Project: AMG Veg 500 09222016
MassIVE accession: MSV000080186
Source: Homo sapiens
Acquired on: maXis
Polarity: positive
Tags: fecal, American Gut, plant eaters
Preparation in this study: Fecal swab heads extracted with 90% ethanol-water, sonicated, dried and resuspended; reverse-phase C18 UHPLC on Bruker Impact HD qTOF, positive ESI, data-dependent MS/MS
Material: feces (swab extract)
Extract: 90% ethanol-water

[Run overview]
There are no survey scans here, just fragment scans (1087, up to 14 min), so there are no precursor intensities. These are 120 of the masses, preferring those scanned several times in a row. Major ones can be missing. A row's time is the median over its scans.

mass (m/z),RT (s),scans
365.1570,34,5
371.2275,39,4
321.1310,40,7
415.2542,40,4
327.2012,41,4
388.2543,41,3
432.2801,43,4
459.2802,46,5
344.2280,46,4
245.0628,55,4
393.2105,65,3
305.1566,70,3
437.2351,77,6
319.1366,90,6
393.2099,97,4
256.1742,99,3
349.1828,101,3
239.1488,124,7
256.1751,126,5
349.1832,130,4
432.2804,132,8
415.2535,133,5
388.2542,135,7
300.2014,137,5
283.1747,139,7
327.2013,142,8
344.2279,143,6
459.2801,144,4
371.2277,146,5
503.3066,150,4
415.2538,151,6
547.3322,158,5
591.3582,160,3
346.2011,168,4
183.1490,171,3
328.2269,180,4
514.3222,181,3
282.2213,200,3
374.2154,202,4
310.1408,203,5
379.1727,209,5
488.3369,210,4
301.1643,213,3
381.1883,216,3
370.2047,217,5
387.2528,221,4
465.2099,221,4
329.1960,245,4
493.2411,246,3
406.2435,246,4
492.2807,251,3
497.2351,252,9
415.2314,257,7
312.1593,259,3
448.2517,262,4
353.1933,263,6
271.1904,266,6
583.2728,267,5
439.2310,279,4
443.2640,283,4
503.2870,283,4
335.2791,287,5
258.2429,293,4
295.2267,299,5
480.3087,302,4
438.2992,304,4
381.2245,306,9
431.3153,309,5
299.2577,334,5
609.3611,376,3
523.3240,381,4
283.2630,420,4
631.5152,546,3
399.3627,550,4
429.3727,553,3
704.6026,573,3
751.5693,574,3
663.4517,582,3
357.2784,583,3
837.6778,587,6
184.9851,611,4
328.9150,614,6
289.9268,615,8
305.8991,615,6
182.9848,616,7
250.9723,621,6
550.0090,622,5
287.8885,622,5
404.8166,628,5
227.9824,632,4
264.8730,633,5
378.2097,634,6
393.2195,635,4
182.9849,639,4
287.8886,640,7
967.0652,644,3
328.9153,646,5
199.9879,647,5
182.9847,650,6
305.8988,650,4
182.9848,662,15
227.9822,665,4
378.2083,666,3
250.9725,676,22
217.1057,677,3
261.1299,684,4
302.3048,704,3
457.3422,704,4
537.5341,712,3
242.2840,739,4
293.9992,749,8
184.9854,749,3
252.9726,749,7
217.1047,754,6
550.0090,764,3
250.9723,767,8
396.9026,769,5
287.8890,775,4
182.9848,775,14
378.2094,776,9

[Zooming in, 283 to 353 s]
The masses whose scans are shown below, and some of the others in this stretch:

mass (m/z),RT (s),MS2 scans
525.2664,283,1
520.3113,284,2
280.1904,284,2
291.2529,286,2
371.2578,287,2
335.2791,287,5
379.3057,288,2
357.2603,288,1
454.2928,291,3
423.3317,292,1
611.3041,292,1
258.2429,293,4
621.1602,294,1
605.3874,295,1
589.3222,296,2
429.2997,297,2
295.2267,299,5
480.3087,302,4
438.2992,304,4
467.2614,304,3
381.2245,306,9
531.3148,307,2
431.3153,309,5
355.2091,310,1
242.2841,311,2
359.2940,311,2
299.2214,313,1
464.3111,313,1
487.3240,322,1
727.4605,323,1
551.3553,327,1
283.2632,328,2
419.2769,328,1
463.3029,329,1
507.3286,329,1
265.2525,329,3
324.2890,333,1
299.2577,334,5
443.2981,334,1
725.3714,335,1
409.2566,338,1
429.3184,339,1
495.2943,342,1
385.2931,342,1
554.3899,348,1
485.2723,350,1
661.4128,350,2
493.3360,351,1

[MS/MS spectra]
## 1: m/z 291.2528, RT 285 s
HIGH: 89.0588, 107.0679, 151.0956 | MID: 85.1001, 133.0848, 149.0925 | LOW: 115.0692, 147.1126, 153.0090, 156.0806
Likely formula C16H34O4 ([M+H]+, ion C16H35O4+). Confidence 0.89. Class: Organooxygen compounds. A better scan would help confirm this.
Chance of each structure for C16H34O4 [M+H]+: 2-[2-(2-decoxyethoxy)ethoxy]ethanol, CCCCCCCCCCOCCOCCOCCO: 0.31; not listed: 0.69
Assigned peaks: m/z 85.1001 C6H13+; m/z 151.0956 C6H15O4+

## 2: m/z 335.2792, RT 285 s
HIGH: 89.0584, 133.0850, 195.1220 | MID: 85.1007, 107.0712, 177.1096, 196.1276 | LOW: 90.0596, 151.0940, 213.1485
Tentative composition C18H39O5+. This spectrum alone may not be enough to confirm it. Confidence 0.64.
Chance of each structure for C18H38O5 [M+H]+: 2-[2-[2-(2-decan-2-yloxyethoxy)ethoxy]ethoxy]ethanol, CCCCCCCCC(C)OCCOCCOCCOCCO: 0.10; 2-[2-[2-(2-decoxyethoxy)ethoxy]ethoxy]ethanol, CCCCCCCCCCOCCOCCOCCOCCO: 0.08; not listed: 0.82
Assigned peaks: m/z 85.1007 C6H13+; m/z 195.1220 C8H19O5+

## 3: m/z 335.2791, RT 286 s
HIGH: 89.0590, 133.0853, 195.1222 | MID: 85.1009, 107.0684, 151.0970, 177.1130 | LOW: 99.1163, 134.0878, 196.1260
Tentatively 2-[2-[2-(2-decoxyethoxy)ethoxy]ethoxy]ethanol, CCCCCCCCCCOCCOCCOCCOCCO or a related isomer (C18H38O5, [M+H]+). Confidence 0.56.
Assigned peaks: m/z 85.1009 C6H13+; m/z 99.1163 C7H15+; m/z 195.1222 C8H19O5+

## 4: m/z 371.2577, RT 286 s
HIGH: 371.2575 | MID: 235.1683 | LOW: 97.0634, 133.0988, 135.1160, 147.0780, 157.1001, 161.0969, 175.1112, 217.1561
The ion is C24H35O3+. Confidence 1.00.
Assigned peaks: m/z 97.0634 C6H9O+; m/z 135.1160 C10H15+; m/z 157.1001 C12H13+; m/z 175.1112 C12H15O+; m/z 235.1683 C15H23O2+; m/z 371.2575 C24H35O3+ (precursor)

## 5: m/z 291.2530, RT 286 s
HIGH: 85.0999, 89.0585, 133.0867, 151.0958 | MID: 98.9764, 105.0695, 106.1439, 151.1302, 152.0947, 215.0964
Likely formula C16H34O4 ([M+H]+, ion C16H35O4+). Confidence 0.95.
Chance of each structure for C16H34O4 [M+H]+: 2-[2-(2-decoxyethoxy)ethoxy]ethanol, CCCCCCCCCCOCCOCCOCCO: 0.38; not listed: 0.62
Assigned peaks: m/z 85.0999 C6H13+; m/z 105.0695 C8H9+; m/z 151.0958 C6H15O4+

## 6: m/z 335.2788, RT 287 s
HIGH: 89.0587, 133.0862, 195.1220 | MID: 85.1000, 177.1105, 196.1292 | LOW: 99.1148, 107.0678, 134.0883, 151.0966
Tentative composition C18H39O5+. This spectrum alone may not be enough to confirm it. Confidence 0.70.
Chance of each structure for C18H38O5 [M+H]+: 2-[2-[2-(2-decan-2-yloxyethoxy)ethoxy]ethoxy]ethanol, CCCCCCCCC(C)OCCOCCOCCOCCO: 0.12; 2-[2-[2-(2-decoxyethoxy)ethoxy]ethoxy]ethanol, CCCCCCCCCCOCCOCCOCCOCCO: 0.10; not listed: 0.78
Assigned peaks: m/z 85.1000 C6H13+; m/z 151.0966 C6H15O4+; m/z 195.1220 C8H19O5+

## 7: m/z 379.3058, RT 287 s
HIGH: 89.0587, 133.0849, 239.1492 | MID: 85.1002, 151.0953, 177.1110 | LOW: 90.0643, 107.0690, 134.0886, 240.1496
Likely formula C20H42O6 ([M+H]+, ion C20H43O6+). Confidence 0.98. Class: Organooxygen compounds.
Chance of each structure for C20H42O6 [M+H]+: 2-[2-[2-[2-(2-decoxyethoxy)ethoxy]ethoxy]ethoxy]ethanol, CCCCCCCCCCOCCOCCOCCOCCOCCO: 0.43; CCCCCCCCC(C)OCCOCCOCCOCCOCCO: 0.17; CCCCCCC(C)CCOCCOCCOCCOCCOCCO: 0.04; not listed: 0.36
Assigned peaks: m/z 85.1002 C6H13+; m/z 89.0587 C4H9O2+; m/z 107.0690 C4H11O3+; m/z 133.0849 C6H13O3+; m/z 151.0953 C6H15O4+; m/z 177.1110 C8H17O4+

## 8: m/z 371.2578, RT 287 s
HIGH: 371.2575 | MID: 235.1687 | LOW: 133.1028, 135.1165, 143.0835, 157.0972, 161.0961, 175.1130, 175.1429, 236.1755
The ion is C24H35O3+. A better scan would help confirm this.

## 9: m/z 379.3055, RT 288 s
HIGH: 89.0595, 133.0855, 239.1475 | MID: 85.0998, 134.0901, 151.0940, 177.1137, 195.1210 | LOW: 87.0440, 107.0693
Likely formula C20H42O6 ([M+H]+, ion C20H43O6+). Confidence 0.97.
Chance of each structure for C20H42O6 [M+H]+: 2-[2-[2-[2-(2-decoxyethoxy)ethoxy]ethoxy]ethoxy]ethanol, CCCCCCCCCCOCCOCCOCCOCCOCCO: 0.43; CCCCCCCCC(C)OCCOCCOCCOCCOCCO: 0.17; CCCCCCC(C)CCOCCOCCOCCOCCOCCO: 0.04; not listed: 0.36
Assigned peaks: m/z 85.0998 C6H13+; m/z 87.0440 C4H7O2+; m/z 89.0595 C4H9O2+; m/z 107.0693 C4H11O3+; m/z 133.0855 C6H13O3+; m/z 195.1210 C8H19O5+; m/z 239.1475 C10H23O6+

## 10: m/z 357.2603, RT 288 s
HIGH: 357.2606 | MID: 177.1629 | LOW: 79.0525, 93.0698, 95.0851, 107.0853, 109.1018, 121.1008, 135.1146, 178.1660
Appears at about the same time as scan 3, and together they fit one molecule, C18H38O5, as [M+H]+ there and [M+Na]+ here. Tentatively 2-[2-[2-(2-decoxyethoxy)ethoxy]ethoxy]ethanol, CCCCCCCCCCOCCOCCOCCOCCO or a related isomer (C18H38O5, [M+Na]+). Another ion of the same compound would help confirm this. Confidence 0.50.
Assigned peaks: m/z 93.0698 C7H9+; m/z 95.0851 C7H11+; m/z 107.0853 C8H11+; m/z 121.1008 C9H13+; m/z 177.1629 C13H21+; m/z 357.2606 C18H38NaO5+ (precursor)

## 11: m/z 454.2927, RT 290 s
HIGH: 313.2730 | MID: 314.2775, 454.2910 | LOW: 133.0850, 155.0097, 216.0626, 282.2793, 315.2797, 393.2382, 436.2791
lysophosphatidylethanolamine; LPE 16:0; C21H44NO7P; [M+H]+.
Assigned peaks: m/z 216.0626 C5H15NO6P+; m/z 313.2730 C19H37O3+; m/z 393.2382 C19H38O6P+; m/z 436.2791 C21H43NO6P+; m/z 454.2910 C21H45NO7P+ (precursor)

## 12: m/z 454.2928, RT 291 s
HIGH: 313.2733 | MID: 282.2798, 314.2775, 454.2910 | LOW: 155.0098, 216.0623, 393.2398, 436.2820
Level 3: LPE 16:0 | C21H44NO7P | [M+H]+. Branching and the place of the chain on the backbone are not determined.
Assigned peaks: m/z 216.0623 C5H15NO6P+; m/z 313.2733 C19H37O3+; m/z 454.2910 C21H45NO7P+ (precursor)

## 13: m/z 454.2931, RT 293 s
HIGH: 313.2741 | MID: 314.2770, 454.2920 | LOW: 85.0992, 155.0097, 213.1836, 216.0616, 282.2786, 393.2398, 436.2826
Lipid: LPE 16:0 (C21H44NO7P, [M+H]+).
Assigned peaks: m/z 155.0097 C3H8O5P+; m/z 216.0616 C5H15NO6P+; m/z 282.2786 C18H36NO+; m/z 454.2920 C21H45NO7P+ (precursor)

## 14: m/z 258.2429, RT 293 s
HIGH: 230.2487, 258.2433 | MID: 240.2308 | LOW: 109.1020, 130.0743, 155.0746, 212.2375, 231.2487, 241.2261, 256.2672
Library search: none. No confident formula. Neutral losses: H2O to 240.2308, CH2O2 to 212.2375.

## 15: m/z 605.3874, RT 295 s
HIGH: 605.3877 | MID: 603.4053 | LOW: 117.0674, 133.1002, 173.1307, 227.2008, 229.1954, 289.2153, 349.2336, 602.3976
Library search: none. No confident formula. Fragments with one fitting formula: 133.1002 C10H13+.

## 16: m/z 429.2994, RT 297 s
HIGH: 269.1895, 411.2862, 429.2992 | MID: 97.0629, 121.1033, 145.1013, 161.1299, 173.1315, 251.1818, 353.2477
The ion is C27H41O4+.

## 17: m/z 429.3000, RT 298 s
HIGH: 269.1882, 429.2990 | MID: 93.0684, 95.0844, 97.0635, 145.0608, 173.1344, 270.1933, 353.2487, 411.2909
The ion is C27H41O4+. Confidence 0.96.
Assigned peaks: m/z 93.0684 C7H9+; m/z 95.0844 C7H11+; m/z 97.0635 C6H9O+; m/z 269.1882 C19H25O+; m/z 429.2990 C27H41O4+ (precursor)

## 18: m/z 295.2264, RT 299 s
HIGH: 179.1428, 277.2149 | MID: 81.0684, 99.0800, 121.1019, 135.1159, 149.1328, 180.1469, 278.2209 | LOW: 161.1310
[M+H]+ of FA 18:3;O, C18H30O3; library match, given at the level the spectrum supports.
Assigned peaks: m/z 99.0800 C6H11O+; m/z 135.1159 C10H15+; m/z 161.1310 C12H17+; m/z 179.1428 C12H19O+; m/z 277.2149 C18H29O2+

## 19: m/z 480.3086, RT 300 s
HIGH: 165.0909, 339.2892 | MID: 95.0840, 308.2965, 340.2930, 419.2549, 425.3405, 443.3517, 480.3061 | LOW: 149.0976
Fragments are those of a lysophosphatidylethanolamine. Mass fits LPE 18:1, C23H46NO7P, as [M+H]+. Double-bond position and branching are not determined.
Assigned peaks: m/z 165.0909 C10H13O2+; m/z 419.2549 C21H40O6P+; m/z 480.3061 C23H47NO7P+ (precursor)

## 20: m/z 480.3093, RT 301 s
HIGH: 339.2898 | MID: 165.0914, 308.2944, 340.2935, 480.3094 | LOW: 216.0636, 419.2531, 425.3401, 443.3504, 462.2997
[M+H]+ of LPE 18:1, C23H46NO7P (rule-based lipid annotation). Double-bond position and branching are not determined.
Assigned peaks: m/z 308.2944 C20H38NO+; m/z 419.2531 C21H40O6P+; m/z 480.3094 C23H47NO7P+ (precursor)

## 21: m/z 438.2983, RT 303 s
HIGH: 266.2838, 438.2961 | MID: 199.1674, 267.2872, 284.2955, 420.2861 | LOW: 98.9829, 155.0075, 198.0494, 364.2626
Tentatively the lipid LPE O-16:1 (C21H44NO6P, [M+H]+). Confidence 0.55.
Assigned peaks: m/z 98.9829 H4O4P+; m/z 199.1674 C12H23O2+; m/z 266.2838 C18H36N+; m/z 420.2861 C21H43NO5P+; m/z 438.2961 C21H45NO6P+ (precursor)

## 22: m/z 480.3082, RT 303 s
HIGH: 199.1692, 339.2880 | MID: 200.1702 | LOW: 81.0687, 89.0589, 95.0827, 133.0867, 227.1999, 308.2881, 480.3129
LPE 18:1, C23H46NO7P, [M+H]+; lysophosphatidylethanolamine by its class-specific fragments.
Assigned peaks: m/z 81.0687 C6H9+; m/z 89.0589 C4H9O2+; m/z 199.1692 C12H23O2+; m/z 227.1999 C14H27O2+; m/z 339.2880 C21H39O3+

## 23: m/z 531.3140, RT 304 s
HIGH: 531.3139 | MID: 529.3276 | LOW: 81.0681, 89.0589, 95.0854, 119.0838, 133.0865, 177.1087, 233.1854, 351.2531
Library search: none. No confident formula. Fragments with one fitting formula: 95.0854 C7H11+, 89.0589 C4H9O2+. Possible markers: 89.0589 (polyethylene glycol unit).

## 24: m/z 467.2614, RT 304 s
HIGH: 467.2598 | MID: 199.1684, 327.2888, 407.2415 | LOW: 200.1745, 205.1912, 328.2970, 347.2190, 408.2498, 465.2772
Likely formula C23H40O8 ([M+Na]+, ion C23H40NaO8+). Confidence 0.91.
Assigned peaks: m/z 199.1684 C12H23O2+; m/z 327.2888 C20H39O3+; m/z 347.2190 C21H31O4+; m/z 407.2415 C23H35O6+; m/z 408.2498 C23H36O6+•; m/z 467.2598 C23H40NaO8+ (precursor)

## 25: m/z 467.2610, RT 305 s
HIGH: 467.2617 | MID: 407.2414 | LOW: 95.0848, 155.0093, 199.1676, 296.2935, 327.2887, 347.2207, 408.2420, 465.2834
Likely formula C23H40O8 ([M+Na]+, ion C23H40NaO8+). Confidence 0.91.
Assigned peaks: m/z 95.0848 C7H11+; m/z 199.1676 C12H23O2+; m/z 327.2887 C20H39O3+; m/z 347.2207 C21H31O4+; m/z 407.2414 C23H35O6+; m/z 467.2617 C23H40NaO8+ (precursor)

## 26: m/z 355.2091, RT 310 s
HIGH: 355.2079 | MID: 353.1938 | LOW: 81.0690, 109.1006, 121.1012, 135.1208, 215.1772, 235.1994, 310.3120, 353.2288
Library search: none. No confident formula. Fragments with one fitting formula: 121.1012 C9H13+, 109.1006 C8H13+, 81.0690 C6H9+.

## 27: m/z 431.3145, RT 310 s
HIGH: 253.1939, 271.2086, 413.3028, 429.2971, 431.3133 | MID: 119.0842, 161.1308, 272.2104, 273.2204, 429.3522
The ion is C27H43O4+.

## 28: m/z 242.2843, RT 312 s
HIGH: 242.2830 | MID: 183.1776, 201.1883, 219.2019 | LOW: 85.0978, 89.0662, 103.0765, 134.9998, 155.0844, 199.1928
Tentative composition C16H36N+.

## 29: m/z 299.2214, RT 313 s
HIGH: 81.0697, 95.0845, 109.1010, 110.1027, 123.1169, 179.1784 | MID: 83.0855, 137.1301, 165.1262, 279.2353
Likely formula C17H30O4 ([M+H]+, ion C17H31O4+). Confidence 0.93.
Assigned peaks: m/z 81.0697 C6H9+; m/z 83.0855 C6H11+; m/z 95.0845 C7H11+; m/z 109.1010 C8H13+; m/z 123.1169 C9H15+; m/z 165.1262 C11H17O+; m/z 179.1784 C13H23+

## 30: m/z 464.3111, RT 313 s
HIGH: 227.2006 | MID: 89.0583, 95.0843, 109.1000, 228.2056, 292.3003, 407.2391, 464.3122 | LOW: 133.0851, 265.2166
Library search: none. No confident formula. Fragments with one fitting formula: 133.0851 C6H13O3+, 109.1000 C8H13+.

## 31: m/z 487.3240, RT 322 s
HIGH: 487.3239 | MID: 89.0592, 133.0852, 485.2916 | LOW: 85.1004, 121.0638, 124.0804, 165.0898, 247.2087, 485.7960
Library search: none. No confident formula. Fragments with one fitting formula: 133.0852 C6H13O3+, 89.0592 C4H9O2+, 85.1004 C6H13+. Possible markers: 133.0852 (polyethylene glycol unit), 89.0592 (polyethylene glycol unit).

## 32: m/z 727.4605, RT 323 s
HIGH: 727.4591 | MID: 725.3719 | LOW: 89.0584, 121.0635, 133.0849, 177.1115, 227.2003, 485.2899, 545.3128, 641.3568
Tentative composition C37H68NaO12+.

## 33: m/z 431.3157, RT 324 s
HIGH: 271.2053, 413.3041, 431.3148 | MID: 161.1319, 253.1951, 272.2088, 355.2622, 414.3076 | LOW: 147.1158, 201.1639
Likely formula C27H42O4 ([M+H]+, ion C27H43O4+). Confidence 0.96.
Assigned peaks: m/z 147.1158 C11H15+; m/z 161.1319 C12H17+; m/z 271.2053 C19H27O+; m/z 355.2622 C24H35O2+; m/z 413.3041 C27H41O3+

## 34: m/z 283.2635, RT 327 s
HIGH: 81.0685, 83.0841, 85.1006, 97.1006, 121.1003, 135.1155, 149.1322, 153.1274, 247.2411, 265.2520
The ion is C18H35O2+. Confidence 1.00.
Assigned peaks: m/z 81.0685 C6H9+; m/z 85.1006 C6H13+; m/z 97.1006 C7H13+; m/z 121.1003 C9H13+; m/z 135.1155 C10H15+; m/z 149.1322 C11H17+; m/z 153.1274 C10H17O+; m/z 247.2411 C18H31+; m/z 265.2520 C18H33O+

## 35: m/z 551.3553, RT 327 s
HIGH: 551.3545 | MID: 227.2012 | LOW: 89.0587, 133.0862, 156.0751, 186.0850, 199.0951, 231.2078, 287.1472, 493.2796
Likely formula C29H52O8 ([M+Na]+, ion C29H52NaO8+). Confidence 0.91.
Chance of each structure for C29H52O8 [M+Na]+: CCCCCCC(C)(C)c1ccc(OCCOCCOCCOCCOCCOCCOCCO)cc1: 0.29; CCC(C)(C)CC(C)(C)c1ccc(OCCOCCOCCOCCOCCOCCOCCO)cc1 (in silico): 0.04; not listed: 0.67
Assigned peaks: m/z 199.0951 C10H15O4+; m/z 287.1472 C14H23O6+; m/z 551.3545 C29H52NaO8+ (precursor)

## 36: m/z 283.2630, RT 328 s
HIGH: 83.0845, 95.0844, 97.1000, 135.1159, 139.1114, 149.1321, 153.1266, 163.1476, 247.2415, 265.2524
The ion is C18H35O2+. Confidence 1.00.
Assigned peaks: m/z 83.0845 C6H11+; m/z 95.0844 C7H11+; m/z 97.1000 C7H13+; m/z 135.1159 C10H15+; m/z 139.1114 C9H15O+; m/z 149.1321 C11H17+; m/z 153.1266 C10H17O+; m/z 247.2415 C18H31+

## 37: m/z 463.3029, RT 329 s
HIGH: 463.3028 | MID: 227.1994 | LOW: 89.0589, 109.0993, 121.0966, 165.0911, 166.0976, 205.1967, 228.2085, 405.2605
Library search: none. No confident formula. Fragments with one fitting formula: 121.0966 C4H13N2O2+, 89.0589 C4H9O2+.

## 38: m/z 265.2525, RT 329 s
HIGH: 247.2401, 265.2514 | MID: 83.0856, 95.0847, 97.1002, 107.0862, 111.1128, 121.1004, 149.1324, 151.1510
The ion is C18H33O+. Confidence 1.00.
Assigned peaks: m/z 83.0856 C6H11+; m/z 95.0847 C7H11+; m/z 97.1002 C7H13+; m/z 121.1004 C9H13+; m/z 149.1324 C11H17+; m/z 247.2401 C18H31+; m/z 265.2514 C18H33O+ (precursor)

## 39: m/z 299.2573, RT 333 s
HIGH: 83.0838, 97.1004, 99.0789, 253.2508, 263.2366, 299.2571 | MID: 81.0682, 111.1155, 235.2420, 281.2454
Likely formula C18H34O3 ([M+H]+, ion C18H35O3+). Confidence 0.85.
Assigned peaks: m/z 97.1004 C7H13+; m/z 99.0789 C6H11O+; m/z 111.1155 C8H15+; m/z 253.2508 C17H33O+; m/z 263.2366 C18H31O+; m/z 281.2454 C18H33O2+; m/z 299.2571 C18H35O3+ (precursor)

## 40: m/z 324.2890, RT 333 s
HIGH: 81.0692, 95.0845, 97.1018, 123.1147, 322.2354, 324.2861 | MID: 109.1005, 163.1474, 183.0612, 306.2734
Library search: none. No confident formula. Fragments with one fitting formula: 163.1474 C12H19+, 109.1005 C8H13+, 95.0845 C7H11+, 81.0692 C6H9+.

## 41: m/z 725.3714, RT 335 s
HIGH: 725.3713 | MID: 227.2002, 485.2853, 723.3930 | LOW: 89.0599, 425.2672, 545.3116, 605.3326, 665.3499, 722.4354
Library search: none. No confident formula. Fragments with one fitting formula: 89.0599 C4H9O2+. Possible markers: 89.0599 (polyethylene glycol unit).

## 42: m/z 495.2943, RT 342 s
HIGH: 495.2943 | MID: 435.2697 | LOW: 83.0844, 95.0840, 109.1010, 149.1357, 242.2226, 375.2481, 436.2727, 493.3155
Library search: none. No confident formula. Fragments with one fitting formula: 109.1010 C8H13+.

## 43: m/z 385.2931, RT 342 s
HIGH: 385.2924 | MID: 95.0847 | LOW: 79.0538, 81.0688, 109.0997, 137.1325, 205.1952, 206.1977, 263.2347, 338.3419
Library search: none. Ranked ion formulas (unconfirmed): C22H41O5+, score 0.12. Fragments with one fitting formula: 95.0847 C7H11+, 81.0688 C6H9+, 79.0538 C6H7+.

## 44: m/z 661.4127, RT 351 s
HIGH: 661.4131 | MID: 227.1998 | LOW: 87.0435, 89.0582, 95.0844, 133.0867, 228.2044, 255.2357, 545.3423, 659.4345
Tentative composition C32H62NaO12+. Confidence 0.50.
Assigned peaks: m/z 87.0435 C4H7O2+; m/z 95.0844 C7H11+; m/z 227.1998 C14H27O2+; m/z 661.4131 C32H62NaO12+ (precursor)

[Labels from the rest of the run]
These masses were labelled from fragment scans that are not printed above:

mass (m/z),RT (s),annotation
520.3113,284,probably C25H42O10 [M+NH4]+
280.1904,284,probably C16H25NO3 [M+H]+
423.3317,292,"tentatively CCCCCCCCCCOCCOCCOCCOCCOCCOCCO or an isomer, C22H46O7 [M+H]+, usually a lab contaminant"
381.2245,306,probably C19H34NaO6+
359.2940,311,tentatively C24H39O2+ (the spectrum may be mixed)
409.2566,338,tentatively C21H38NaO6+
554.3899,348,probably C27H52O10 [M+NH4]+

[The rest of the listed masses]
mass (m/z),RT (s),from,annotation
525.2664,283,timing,probably [M+Na]+ of the molecule that gives 520.3113 (C25H42O10)
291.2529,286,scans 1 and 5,probably C16H34O4 [M+H]+
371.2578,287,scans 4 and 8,C24H35O3+
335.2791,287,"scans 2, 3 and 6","tentatively 2-[2-[2-(2-decoxyethoxy)ethoxy]ethoxy]ethanol or an isomer, C18H38O5 [M+H]+, usually a lab contaminant"
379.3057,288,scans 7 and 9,probably C20H42O6 [M+H]+
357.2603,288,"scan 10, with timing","probably [M+Na]+ of the molecule that gives 335.2791 (C18H38O5), usually a lab contaminant"
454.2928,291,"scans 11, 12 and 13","LPE 16:0, C21H44NO7P [M+H]+"
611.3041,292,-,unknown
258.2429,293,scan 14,unknown
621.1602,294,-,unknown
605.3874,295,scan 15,unknown
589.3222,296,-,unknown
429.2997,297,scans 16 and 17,probably C27H41O4+
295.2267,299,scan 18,"putatively FA 18:3;O, C18H30O3 [M+H]+"
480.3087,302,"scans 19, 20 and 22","LPE 18:1, C23H46NO7P [M+H]+"
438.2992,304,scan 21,"tentatively LPE O-16:1, C21H44NO6P [M+H]+"
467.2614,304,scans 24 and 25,probably C23H40O8 [M+Na]+
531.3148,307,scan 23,unknown
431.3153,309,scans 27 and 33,probably C27H42O4 [M+H]+
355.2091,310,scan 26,unknown
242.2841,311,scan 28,tentatively C16H36N+
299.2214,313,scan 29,probably C17H30O4 [M+H]+
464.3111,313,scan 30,unknown
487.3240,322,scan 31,unknown
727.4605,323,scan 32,tentatively C37H68NaO12+
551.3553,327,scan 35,probably C29H52O8 [M+Na]+
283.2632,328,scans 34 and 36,C18H35O2+
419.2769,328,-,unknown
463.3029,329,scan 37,unknown
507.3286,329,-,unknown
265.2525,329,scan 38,C18H33O+
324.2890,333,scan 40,unknown
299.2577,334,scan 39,probably C18H34O3 [M+H]+
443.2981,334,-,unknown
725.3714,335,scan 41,unknown
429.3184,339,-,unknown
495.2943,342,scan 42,unknown
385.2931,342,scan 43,unknown
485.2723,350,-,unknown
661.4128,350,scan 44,tentatively C32H62NaO12+
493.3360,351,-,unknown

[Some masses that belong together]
- At 284 s, 2 masses probably come from one molecule, C25H42O10: 520.3113 [M+NH4]+ and 525.2664 [M+Na]+.
- At 287 s, 2 masses probably come from one molecule, tentatively 2-[2-[2-(2-decoxyethoxy)ethoxy]ethoxy]ethanol or an isomer (C18H38O5), usually a lab contaminant: 335.2791 [M+H]+ and 357.2603 [M+Na]+.